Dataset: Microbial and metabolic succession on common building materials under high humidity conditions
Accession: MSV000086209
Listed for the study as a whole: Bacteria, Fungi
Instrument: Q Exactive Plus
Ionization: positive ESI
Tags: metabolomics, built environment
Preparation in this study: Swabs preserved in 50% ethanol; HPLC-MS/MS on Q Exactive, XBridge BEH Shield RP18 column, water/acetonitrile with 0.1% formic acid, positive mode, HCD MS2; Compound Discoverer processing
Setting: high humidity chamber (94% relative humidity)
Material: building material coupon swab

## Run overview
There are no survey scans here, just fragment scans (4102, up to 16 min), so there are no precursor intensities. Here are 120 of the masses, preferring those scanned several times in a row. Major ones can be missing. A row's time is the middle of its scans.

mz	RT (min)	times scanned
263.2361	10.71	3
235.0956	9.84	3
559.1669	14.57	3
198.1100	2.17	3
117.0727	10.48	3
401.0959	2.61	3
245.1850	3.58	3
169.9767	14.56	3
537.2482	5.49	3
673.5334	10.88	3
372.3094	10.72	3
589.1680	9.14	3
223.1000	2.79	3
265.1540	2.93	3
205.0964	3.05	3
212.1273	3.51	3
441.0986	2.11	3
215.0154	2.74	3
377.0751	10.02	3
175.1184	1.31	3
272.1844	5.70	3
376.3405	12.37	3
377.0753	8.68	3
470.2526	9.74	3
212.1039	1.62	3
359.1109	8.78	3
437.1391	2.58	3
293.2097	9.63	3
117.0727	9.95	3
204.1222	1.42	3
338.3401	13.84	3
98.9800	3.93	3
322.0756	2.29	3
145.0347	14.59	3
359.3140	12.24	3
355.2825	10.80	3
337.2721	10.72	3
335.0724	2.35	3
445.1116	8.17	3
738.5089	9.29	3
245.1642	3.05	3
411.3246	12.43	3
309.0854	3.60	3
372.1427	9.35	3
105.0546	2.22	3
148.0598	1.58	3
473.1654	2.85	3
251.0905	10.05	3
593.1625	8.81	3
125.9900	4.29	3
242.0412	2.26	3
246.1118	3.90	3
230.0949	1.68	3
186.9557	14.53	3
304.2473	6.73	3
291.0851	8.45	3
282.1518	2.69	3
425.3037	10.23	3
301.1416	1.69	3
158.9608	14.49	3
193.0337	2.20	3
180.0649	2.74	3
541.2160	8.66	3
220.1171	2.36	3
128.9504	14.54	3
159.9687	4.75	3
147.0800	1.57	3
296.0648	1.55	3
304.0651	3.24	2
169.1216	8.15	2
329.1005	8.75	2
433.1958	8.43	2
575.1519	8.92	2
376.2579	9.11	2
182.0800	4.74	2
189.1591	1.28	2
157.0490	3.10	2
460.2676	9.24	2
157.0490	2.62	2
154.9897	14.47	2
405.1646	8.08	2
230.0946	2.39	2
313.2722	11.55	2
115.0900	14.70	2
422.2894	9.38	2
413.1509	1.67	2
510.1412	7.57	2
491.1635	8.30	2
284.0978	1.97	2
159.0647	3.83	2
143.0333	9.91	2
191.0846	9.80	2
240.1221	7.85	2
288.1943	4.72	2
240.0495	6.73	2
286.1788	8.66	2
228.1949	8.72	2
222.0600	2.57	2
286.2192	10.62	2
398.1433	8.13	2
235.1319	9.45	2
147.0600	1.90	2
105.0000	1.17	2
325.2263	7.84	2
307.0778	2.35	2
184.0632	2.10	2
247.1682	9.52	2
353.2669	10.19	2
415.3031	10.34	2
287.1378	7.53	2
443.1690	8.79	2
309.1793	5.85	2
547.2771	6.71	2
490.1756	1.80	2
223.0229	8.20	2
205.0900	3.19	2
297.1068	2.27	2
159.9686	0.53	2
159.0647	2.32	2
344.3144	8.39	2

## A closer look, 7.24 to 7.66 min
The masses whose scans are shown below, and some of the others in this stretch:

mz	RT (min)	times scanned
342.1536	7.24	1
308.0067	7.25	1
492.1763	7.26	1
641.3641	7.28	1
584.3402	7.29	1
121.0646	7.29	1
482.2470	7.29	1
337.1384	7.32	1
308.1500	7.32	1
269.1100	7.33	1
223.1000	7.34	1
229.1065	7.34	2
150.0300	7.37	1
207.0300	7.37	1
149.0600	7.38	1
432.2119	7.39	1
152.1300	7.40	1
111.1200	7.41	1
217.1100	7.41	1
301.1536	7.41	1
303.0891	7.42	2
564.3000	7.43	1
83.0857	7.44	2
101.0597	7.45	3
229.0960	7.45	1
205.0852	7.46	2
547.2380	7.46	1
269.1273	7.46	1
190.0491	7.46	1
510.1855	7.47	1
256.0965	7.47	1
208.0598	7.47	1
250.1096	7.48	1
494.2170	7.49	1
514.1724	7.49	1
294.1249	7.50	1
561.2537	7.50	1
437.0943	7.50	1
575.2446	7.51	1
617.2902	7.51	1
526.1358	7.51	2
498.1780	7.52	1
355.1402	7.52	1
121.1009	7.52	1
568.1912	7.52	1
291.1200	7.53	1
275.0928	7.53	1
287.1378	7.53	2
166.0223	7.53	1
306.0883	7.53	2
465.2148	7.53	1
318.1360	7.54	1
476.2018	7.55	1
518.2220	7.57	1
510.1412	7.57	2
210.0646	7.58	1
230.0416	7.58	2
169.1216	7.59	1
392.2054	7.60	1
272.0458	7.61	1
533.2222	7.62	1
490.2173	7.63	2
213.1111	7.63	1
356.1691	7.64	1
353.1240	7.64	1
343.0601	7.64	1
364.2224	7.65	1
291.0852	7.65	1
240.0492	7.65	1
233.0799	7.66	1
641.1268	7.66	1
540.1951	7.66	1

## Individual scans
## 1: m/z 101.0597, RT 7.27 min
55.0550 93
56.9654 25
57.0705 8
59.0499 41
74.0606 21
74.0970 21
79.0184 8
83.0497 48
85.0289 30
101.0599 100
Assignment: Ion C5H9O2+, likely [M+H]+ of C5H8O2; structure open. A better scan would help confirm this. Confidence 0.89.
Structure candidates for C5H8O2 [M+H]+, most likely first: Acetylacetone, CC(=O)CC(C)=O 0.31; Gamma-Valerolactone, CC1CCC(=O)O1 0.04; 3,3-Dimethylacrylic acid, CC(C)=CC(=O)O 0.03; Glutaraldehyde, O=CCCCC=O 0.03; Tiglic acid, CC=C(C)C(=O)O 0.03; not listed 0.56
Assigned peaks: 101.0599: C5H9O2+ precursor; 85.0289: C4H5O2+; 83.0497: C5H7O+; 59.0499: C3H7O+; 57.0705: C4H9+; 55.0550: C4H7+

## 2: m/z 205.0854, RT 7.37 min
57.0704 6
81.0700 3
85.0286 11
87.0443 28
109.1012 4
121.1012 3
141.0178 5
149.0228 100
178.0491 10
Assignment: Composition C12H13O3+; not identified further. Confidence 1.00.
Assigned peaks: 149.0228: C8H5O3+; 87.0443: C4H7O2+; 85.0286: C4H5O2+; 57.0704: C4H9+

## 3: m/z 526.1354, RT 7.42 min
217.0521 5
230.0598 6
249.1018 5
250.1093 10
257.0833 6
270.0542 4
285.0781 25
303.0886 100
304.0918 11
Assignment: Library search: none. Tentative formulas, best first: C23H28NO11S+, score 0.33.

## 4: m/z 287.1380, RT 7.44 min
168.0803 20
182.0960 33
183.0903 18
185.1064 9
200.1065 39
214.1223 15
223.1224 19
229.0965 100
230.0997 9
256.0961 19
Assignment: Composition C16H19N2O3+; not identified further. Confidence 0.99.
Assigned peaks: 256.0961: C15H14NO3+; 229.0965: C13H13N2O2+; 223.1224: C15H15N2+; 214.1223: C14H16NO+; 200.1065: C13H14NO+; 185.1064: C12H13N2+; 182.0960: C13H12N+; 168.0803: C12H10N+

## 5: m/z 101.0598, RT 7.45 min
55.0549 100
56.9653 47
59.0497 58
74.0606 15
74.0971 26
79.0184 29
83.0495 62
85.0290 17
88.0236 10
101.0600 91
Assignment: Ion C5H9O2+, likely [M+H]+ of C5H8O2; structure open. Confidence 0.99.
Structure candidates for C5H8O2 [M+H]+, most likely first: Acetylacetone, CC(=O)CC(C)=O 0.35; 4-Oxopentanal, CC(=O)CCC=O 0.10; Glutaraldehyde, O=CCCCC=O 0.09; not listed 0.46
Assigned peaks: 101.0600: C5H9O2+ precursor; 85.0290: C4H5O2+; 83.0495: C5H7O+; 59.0497: C3H7O+; 55.0549: C4H7+

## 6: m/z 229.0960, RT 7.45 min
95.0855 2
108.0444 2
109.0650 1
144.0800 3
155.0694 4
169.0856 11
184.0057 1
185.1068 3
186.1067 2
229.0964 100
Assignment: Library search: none. No formula scored well. Losses from the precursor: CO2 to 185.1068. Low-mass fragments fit 144.0800 C10H10N+, 109.0650 C7H9O+, 108.0444 C6H6NO+, 95.0855 C7H11+.

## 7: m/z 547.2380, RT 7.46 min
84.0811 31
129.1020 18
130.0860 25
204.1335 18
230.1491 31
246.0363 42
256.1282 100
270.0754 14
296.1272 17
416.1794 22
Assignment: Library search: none. No formula scored well. Low-mass fragments fit 130.0860 C6H12NO2+, 129.1020 C6H13N2O+, 84.0811 C5H10N+.

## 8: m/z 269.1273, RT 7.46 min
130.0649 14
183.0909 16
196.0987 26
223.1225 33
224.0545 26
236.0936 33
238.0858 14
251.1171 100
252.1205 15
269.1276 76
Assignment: Ion C16H17N2O2+, likely [M+H]+ of C16H16N2O2; structure open. Confidence 0.86.
Structure candidates for C16H16N2O2 [M+H]+, most likely first: Rugulovasine B, CNC1Cc2c[nH]c3cccc(c23)C12C=C(C)C(=O)O2 0.48; CC1=CC2(O)c3cccc4[nH]cc(c34)CC2N(C)C1=O 0.17; not listed 0.35
Assigned peaks: 269.1276: C16H17N2O2+ precursor; 251.1171: C16H15N2O+; 238.0858: C15H12NO2+; 236.0936: C15H12N2O+•; 223.1225: C15H15N2+; 196.0987: C13H12N2+•; 183.0909: C12H11N2+; 130.0649: C9H8N+

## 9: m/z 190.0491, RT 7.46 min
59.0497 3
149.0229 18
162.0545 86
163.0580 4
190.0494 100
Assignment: Ion C10H8NO3+, likely [M+H]+ of C10H7NO3; structure open. Confidence 0.88.
Structure candidates for C10H7NO3 [M+H]+, most likely first: Kynurenic acid, O=C(O)c1cc(=O)c2ccccc2[nH]1 0.44; not listed 0.56
Assigned peaks: 190.0494: C10H8NO3+ precursor; 162.0545: C9H8NO2+; 149.0229: C8H5O3+

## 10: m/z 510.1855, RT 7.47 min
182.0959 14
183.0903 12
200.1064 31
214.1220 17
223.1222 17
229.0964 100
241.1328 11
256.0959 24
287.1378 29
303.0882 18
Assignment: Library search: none. Tentative formulas, best first: C26H28N3O8+, score 0.24.

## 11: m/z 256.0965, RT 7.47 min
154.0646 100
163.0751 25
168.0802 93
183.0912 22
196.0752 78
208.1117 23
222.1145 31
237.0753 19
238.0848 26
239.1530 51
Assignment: Composition C15H14NO3+; not identified further. Confidence 0.96.
Assigned peaks: 238.0848: C15H12NO2+; 196.0752: C13H10NO+; 168.0802: C12H10N+; 163.0751: C10H11O2+; 154.0646: C11H8N+

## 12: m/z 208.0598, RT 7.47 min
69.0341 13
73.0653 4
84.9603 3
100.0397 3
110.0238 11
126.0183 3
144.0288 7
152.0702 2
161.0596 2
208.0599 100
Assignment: Composition C10H10NO4+; not identified further. Confidence 0.94.
Assigned peaks: 208.0599: C10H10NO4+ precursor; 152.0702: C8H10NO2+; 144.0288: C5H6NO4+; 126.0183: C5H4NO3+; 110.0238: C5H4NO2+; 100.0397: C4H6NO2+; 69.0341: C4H5O+

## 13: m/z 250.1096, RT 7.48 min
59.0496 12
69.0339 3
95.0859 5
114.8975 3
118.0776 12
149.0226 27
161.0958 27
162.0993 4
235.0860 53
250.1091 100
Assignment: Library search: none. No formula scored well. Low-mass fragments fit 95.0859 C7H11+, 69.0339 C4H5O+, 59.0496 C3H7O+.

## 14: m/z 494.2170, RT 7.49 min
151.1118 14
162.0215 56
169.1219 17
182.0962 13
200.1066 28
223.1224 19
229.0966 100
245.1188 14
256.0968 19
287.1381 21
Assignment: Tentative composition C20H36N3O9S+. A better scan would help confirm this. Confidence 0.73.
Structure candidates for C20H35N3O9S [M+H]+, most likely first: NC(CCC(=O)NC(CSC(CCCCCCCO)CC(=O)O)C(=O)NCC(=O)O)C(=O)O (in silico) 0.11; not listed 0.89
Assigned peaks: 229.0966: C13H13N2O2+; 223.1224: C15H15N2+; 200.1066: C13H14NO+; 169.1219: C10H17O2+; 162.0215: C5H8NO3S+; 151.1118: C10H15O+

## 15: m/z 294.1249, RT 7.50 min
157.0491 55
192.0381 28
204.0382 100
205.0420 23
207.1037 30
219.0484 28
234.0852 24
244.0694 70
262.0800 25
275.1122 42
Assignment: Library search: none. No formula scored well.

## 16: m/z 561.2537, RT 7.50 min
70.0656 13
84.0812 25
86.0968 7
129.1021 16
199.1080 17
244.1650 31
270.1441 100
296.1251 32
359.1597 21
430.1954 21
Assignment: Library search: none. No formula scored well. Low-mass fragments fit 129.1021 C6H13N2O+, 86.0968 C5H12N+, 84.0812 C5H10N+, 70.0656 C4H8N+.

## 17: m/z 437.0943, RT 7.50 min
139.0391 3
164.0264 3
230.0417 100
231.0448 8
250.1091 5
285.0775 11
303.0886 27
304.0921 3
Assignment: Composition C20H18N2NaO8+; not identified further. Another ion of the same compound would help confirm this. Confidence 0.92.
Assigned peaks: 303.0886: C19H13NO3+•; 285.0775: C19H11NO2+•; 230.0417: C10H9NNaO4+

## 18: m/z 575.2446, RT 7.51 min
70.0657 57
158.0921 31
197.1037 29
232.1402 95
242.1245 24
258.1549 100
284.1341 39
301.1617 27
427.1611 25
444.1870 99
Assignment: Tentative composition C29H36N4NaO7+. Another ion of the same compound would help confirm this. Confidence 0.57.
Assigned peaks: 444.1870: C24H27N3NaO4+; 158.0921: C6H12N3O2+; 70.0657: C4H8N+

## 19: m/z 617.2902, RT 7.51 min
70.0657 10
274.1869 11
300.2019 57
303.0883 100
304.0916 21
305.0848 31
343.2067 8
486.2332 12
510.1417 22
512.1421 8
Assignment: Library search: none. No formula scored well. Low-mass fragments fit 70.0657 C4H8N+.

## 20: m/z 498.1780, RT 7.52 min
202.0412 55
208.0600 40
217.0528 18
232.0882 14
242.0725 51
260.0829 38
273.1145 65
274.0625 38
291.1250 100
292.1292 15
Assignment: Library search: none. No formula scored well.

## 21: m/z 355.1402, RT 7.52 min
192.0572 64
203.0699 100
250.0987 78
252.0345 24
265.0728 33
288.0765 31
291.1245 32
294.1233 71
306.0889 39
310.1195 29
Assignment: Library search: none. No formula scored well. Losses from the precursor: CH3NO to 310.1195, CH2O2 + H2O to 291.1245.

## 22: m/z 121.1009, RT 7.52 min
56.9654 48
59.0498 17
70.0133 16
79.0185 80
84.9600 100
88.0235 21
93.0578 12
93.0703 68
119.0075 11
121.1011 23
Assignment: Composition C9H13+; not identified further. A better scan would help confirm this. Much of the strong signal is not assigned to this ion.

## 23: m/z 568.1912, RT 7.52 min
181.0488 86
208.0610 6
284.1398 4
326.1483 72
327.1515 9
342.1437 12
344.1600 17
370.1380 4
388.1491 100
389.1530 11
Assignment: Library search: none. Tentative formulas, best first: C28H30N3O10+, score 0.09.

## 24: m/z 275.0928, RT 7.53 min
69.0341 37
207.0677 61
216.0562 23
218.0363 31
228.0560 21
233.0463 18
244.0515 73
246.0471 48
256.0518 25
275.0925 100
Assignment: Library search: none. No formula scored well. Losses from the precursor: CH5N to 244.0515, C3H6 to 233.0463. Low-mass fragments fit 69.0341 C4H5O+.

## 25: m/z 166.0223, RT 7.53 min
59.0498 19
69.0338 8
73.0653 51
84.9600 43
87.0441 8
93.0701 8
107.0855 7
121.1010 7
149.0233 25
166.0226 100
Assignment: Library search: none. No formula scored well. Low-mass fragments fit 87.0441 C4H7O2+.

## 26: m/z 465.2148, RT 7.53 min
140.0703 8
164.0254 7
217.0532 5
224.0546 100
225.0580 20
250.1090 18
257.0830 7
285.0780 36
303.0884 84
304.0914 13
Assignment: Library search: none. Tentative formulas, best first: C22H33N4O5S+, score 0.13. Low-mass fragments fit 140.0703 C7H10NO2+.

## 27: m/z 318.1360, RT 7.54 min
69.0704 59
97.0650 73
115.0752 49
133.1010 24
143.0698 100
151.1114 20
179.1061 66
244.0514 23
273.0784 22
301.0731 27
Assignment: Tentative composition C14H24NO5S+. Confidence 0.59.
Assigned peaks: 273.0784: C12H17O5S+; 179.1061: C11H15O2+; 151.1114: C10H15O+; 143.0698: C7H11O3+; 133.1010: C10H13+; 115.0752: C6H11O2+; 97.0650: C6H9O+; 69.0704: C5H9+

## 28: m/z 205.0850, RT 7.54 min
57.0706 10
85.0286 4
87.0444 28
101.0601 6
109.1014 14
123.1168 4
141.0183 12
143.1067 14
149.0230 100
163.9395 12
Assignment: [M+H-H2O]+ of C12H14O4; best candidate, uncertain: Monobutyl phthalate, CCCCOC(=O)c1ccccc1C(=O)O. Confidence 0.63.
Structure candidates for C12H14O4 [M+H-H2O]+, most likely first: Monobutyl phthalate, CCCCOC(=O)c1ccccc1C(=O)O 0.63; not listed 0.37
Assigned peaks: 149.0230: C8H5O3+; 101.0601: C5H9O2+; 87.0444: C4H7O2+; 85.0286: C4H5O2+; 57.0706: C4H9+

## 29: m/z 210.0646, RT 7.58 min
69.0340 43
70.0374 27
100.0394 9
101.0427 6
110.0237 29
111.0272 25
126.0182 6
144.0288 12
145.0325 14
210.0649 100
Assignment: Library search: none. No formula scored well. Low-mass fragments fit 100.0394 C4H6NO2+, 69.0340 C4H5O+.

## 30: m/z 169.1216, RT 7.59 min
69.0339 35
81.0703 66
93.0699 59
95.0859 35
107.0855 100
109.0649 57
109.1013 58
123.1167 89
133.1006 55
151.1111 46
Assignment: Composition C10H17O2+; not identified further. Confidence 1.00.
Assigned peaks: 151.1111: C10H15O+; 133.1006: C10H13+; 123.1167: C9H15+; 109.1013: C8H13+; 109.0649: C7H9O+; 107.0855: C8H11+; 95.0859: C7H11+; 93.0699: C7H9+; 81.0703: C6H9+; 69.0339: C4H5O+

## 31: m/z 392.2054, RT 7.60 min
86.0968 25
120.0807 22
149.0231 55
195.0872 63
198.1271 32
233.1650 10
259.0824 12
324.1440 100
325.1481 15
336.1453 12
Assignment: Tentatively Roquefortine D, C=CC(C)(C)C12CC3C(=O)NC(Cc4cnc[nH]4)C(=O)N3C1Nc1ccccc12 or a related isomer (C22H25N5O2, [M+H]+). Confidence 0.55. Likely class: Indoles and derivatives.
Assigned peaks: 336.1453: C18H18N5O2+; 324.1440: C17H18N5O2+; 233.1650: C14H21N2O+; 198.1271: C14H16N+; 195.0872: C8H11N4O2+; 120.0807: C8H10N+; 86.0968: C5H12N+

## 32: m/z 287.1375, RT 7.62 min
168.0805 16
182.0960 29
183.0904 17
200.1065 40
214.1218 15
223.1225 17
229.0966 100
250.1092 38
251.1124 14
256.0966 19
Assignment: Ion C16H19N2O3+, likely [M+H]+ of C16H18N2O3; structure open. Confidence 0.98.
Assigned peaks: 256.0966: C15H14NO3+; 250.1092: C16H14N2O+•; 229.0966: C13H13N2O2+; 223.1225: C15H15N2+; 214.1218: C14H16NO+; 200.1065: C13H14NO+; 182.0960: C13H12N+; 168.0805: C12H10N+

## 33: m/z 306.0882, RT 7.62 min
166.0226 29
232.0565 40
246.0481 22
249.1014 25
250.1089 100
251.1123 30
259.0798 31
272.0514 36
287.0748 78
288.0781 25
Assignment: Tentative composition C17H17KNO2+. Another ion of the same compound would help confirm this. Much of the strong signal is not assigned to this ion.

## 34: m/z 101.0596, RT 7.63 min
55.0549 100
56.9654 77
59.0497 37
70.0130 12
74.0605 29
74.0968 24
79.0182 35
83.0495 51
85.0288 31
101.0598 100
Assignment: Ion C5H9O2+, likely [M+H]+ of C5H8O2; structure open. Confidence 0.97.
Structure candidates for C5H8O2 [M+H]+, most likely first: Acetylacetone, CC(=O)CC(C)=O 0.35; 4-Oxopentanal, CC(=O)CCC=O 0.10; Glutaraldehyde, O=CCCCC=O 0.09; not listed 0.46
Assigned peaks: 101.0598: C5H9O2+ precursor; 85.0288: C4H5O2+; 83.0495: C5H7O+; 59.0497: C3H7O+; 55.0549: C4H7+

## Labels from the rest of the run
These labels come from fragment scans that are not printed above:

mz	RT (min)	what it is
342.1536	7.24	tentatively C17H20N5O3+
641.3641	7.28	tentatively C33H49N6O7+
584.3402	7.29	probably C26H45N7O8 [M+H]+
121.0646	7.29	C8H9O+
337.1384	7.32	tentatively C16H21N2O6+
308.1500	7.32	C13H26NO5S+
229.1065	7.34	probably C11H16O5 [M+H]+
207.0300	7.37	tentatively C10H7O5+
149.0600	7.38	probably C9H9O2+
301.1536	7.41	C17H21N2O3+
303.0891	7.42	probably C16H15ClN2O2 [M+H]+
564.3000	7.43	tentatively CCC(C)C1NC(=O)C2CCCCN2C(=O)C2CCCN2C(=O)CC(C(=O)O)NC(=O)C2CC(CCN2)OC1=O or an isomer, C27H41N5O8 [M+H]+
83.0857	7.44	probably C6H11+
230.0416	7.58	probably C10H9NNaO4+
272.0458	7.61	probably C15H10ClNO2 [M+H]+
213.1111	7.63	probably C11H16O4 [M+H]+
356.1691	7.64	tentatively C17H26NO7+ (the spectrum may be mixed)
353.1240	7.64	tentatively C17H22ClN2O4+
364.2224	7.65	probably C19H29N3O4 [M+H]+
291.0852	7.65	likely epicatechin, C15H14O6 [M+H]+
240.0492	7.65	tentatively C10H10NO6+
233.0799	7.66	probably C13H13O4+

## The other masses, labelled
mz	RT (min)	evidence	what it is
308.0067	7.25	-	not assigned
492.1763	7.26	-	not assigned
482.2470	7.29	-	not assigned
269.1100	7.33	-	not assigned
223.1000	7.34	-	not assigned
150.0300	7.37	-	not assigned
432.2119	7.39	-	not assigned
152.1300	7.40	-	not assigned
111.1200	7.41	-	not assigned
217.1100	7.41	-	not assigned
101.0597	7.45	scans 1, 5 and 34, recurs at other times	probably C5H8O2 [M+H]+ (perhaps background, or a peak's tail)
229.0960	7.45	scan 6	not assigned
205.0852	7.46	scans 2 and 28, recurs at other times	tentatively Monobutyl phthalate, C12H14O4 [M+H-H2O]+, usually a lab contaminant (perhaps background, or a peak's tail)
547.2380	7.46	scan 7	not assigned
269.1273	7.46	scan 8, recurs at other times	probably C16H16N2O2 [M+H]+ (perhaps background, or a peak's tail)
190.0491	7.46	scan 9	probably C10H7NO3 [M+H]+
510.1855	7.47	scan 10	not assigned
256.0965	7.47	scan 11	C15H14NO3+
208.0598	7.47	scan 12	C10H10NO4+
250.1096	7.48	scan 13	not assigned
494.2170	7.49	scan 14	tentatively C20H36N3O9S+
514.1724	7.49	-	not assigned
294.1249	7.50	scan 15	not assigned
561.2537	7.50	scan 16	not assigned
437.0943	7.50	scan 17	probably C20H18N2NaO8+
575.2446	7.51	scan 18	tentatively C29H36N4NaO7+
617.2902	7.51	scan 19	not assigned
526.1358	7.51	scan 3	not assigned
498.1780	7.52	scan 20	not assigned
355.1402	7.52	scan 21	not assigned
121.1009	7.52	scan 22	probably C9H13+ (the spectrum may be mixed)
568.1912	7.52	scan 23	not assigned
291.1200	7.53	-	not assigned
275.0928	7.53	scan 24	not assigned
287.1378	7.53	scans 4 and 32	probably C16H18N2O3 [M+H]+
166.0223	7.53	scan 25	not assigned
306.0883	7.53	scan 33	tentatively C17H17KNO2+ (the spectrum may be mixed)
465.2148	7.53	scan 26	not assigned
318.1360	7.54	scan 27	tentatively C14H24NO5S+
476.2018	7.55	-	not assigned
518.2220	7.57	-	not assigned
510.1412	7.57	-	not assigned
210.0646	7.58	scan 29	not assigned
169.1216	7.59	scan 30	C10H17O2+
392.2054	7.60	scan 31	tentatively Roquefortine D or an isomer, C22H25N5O2 [M+H]+
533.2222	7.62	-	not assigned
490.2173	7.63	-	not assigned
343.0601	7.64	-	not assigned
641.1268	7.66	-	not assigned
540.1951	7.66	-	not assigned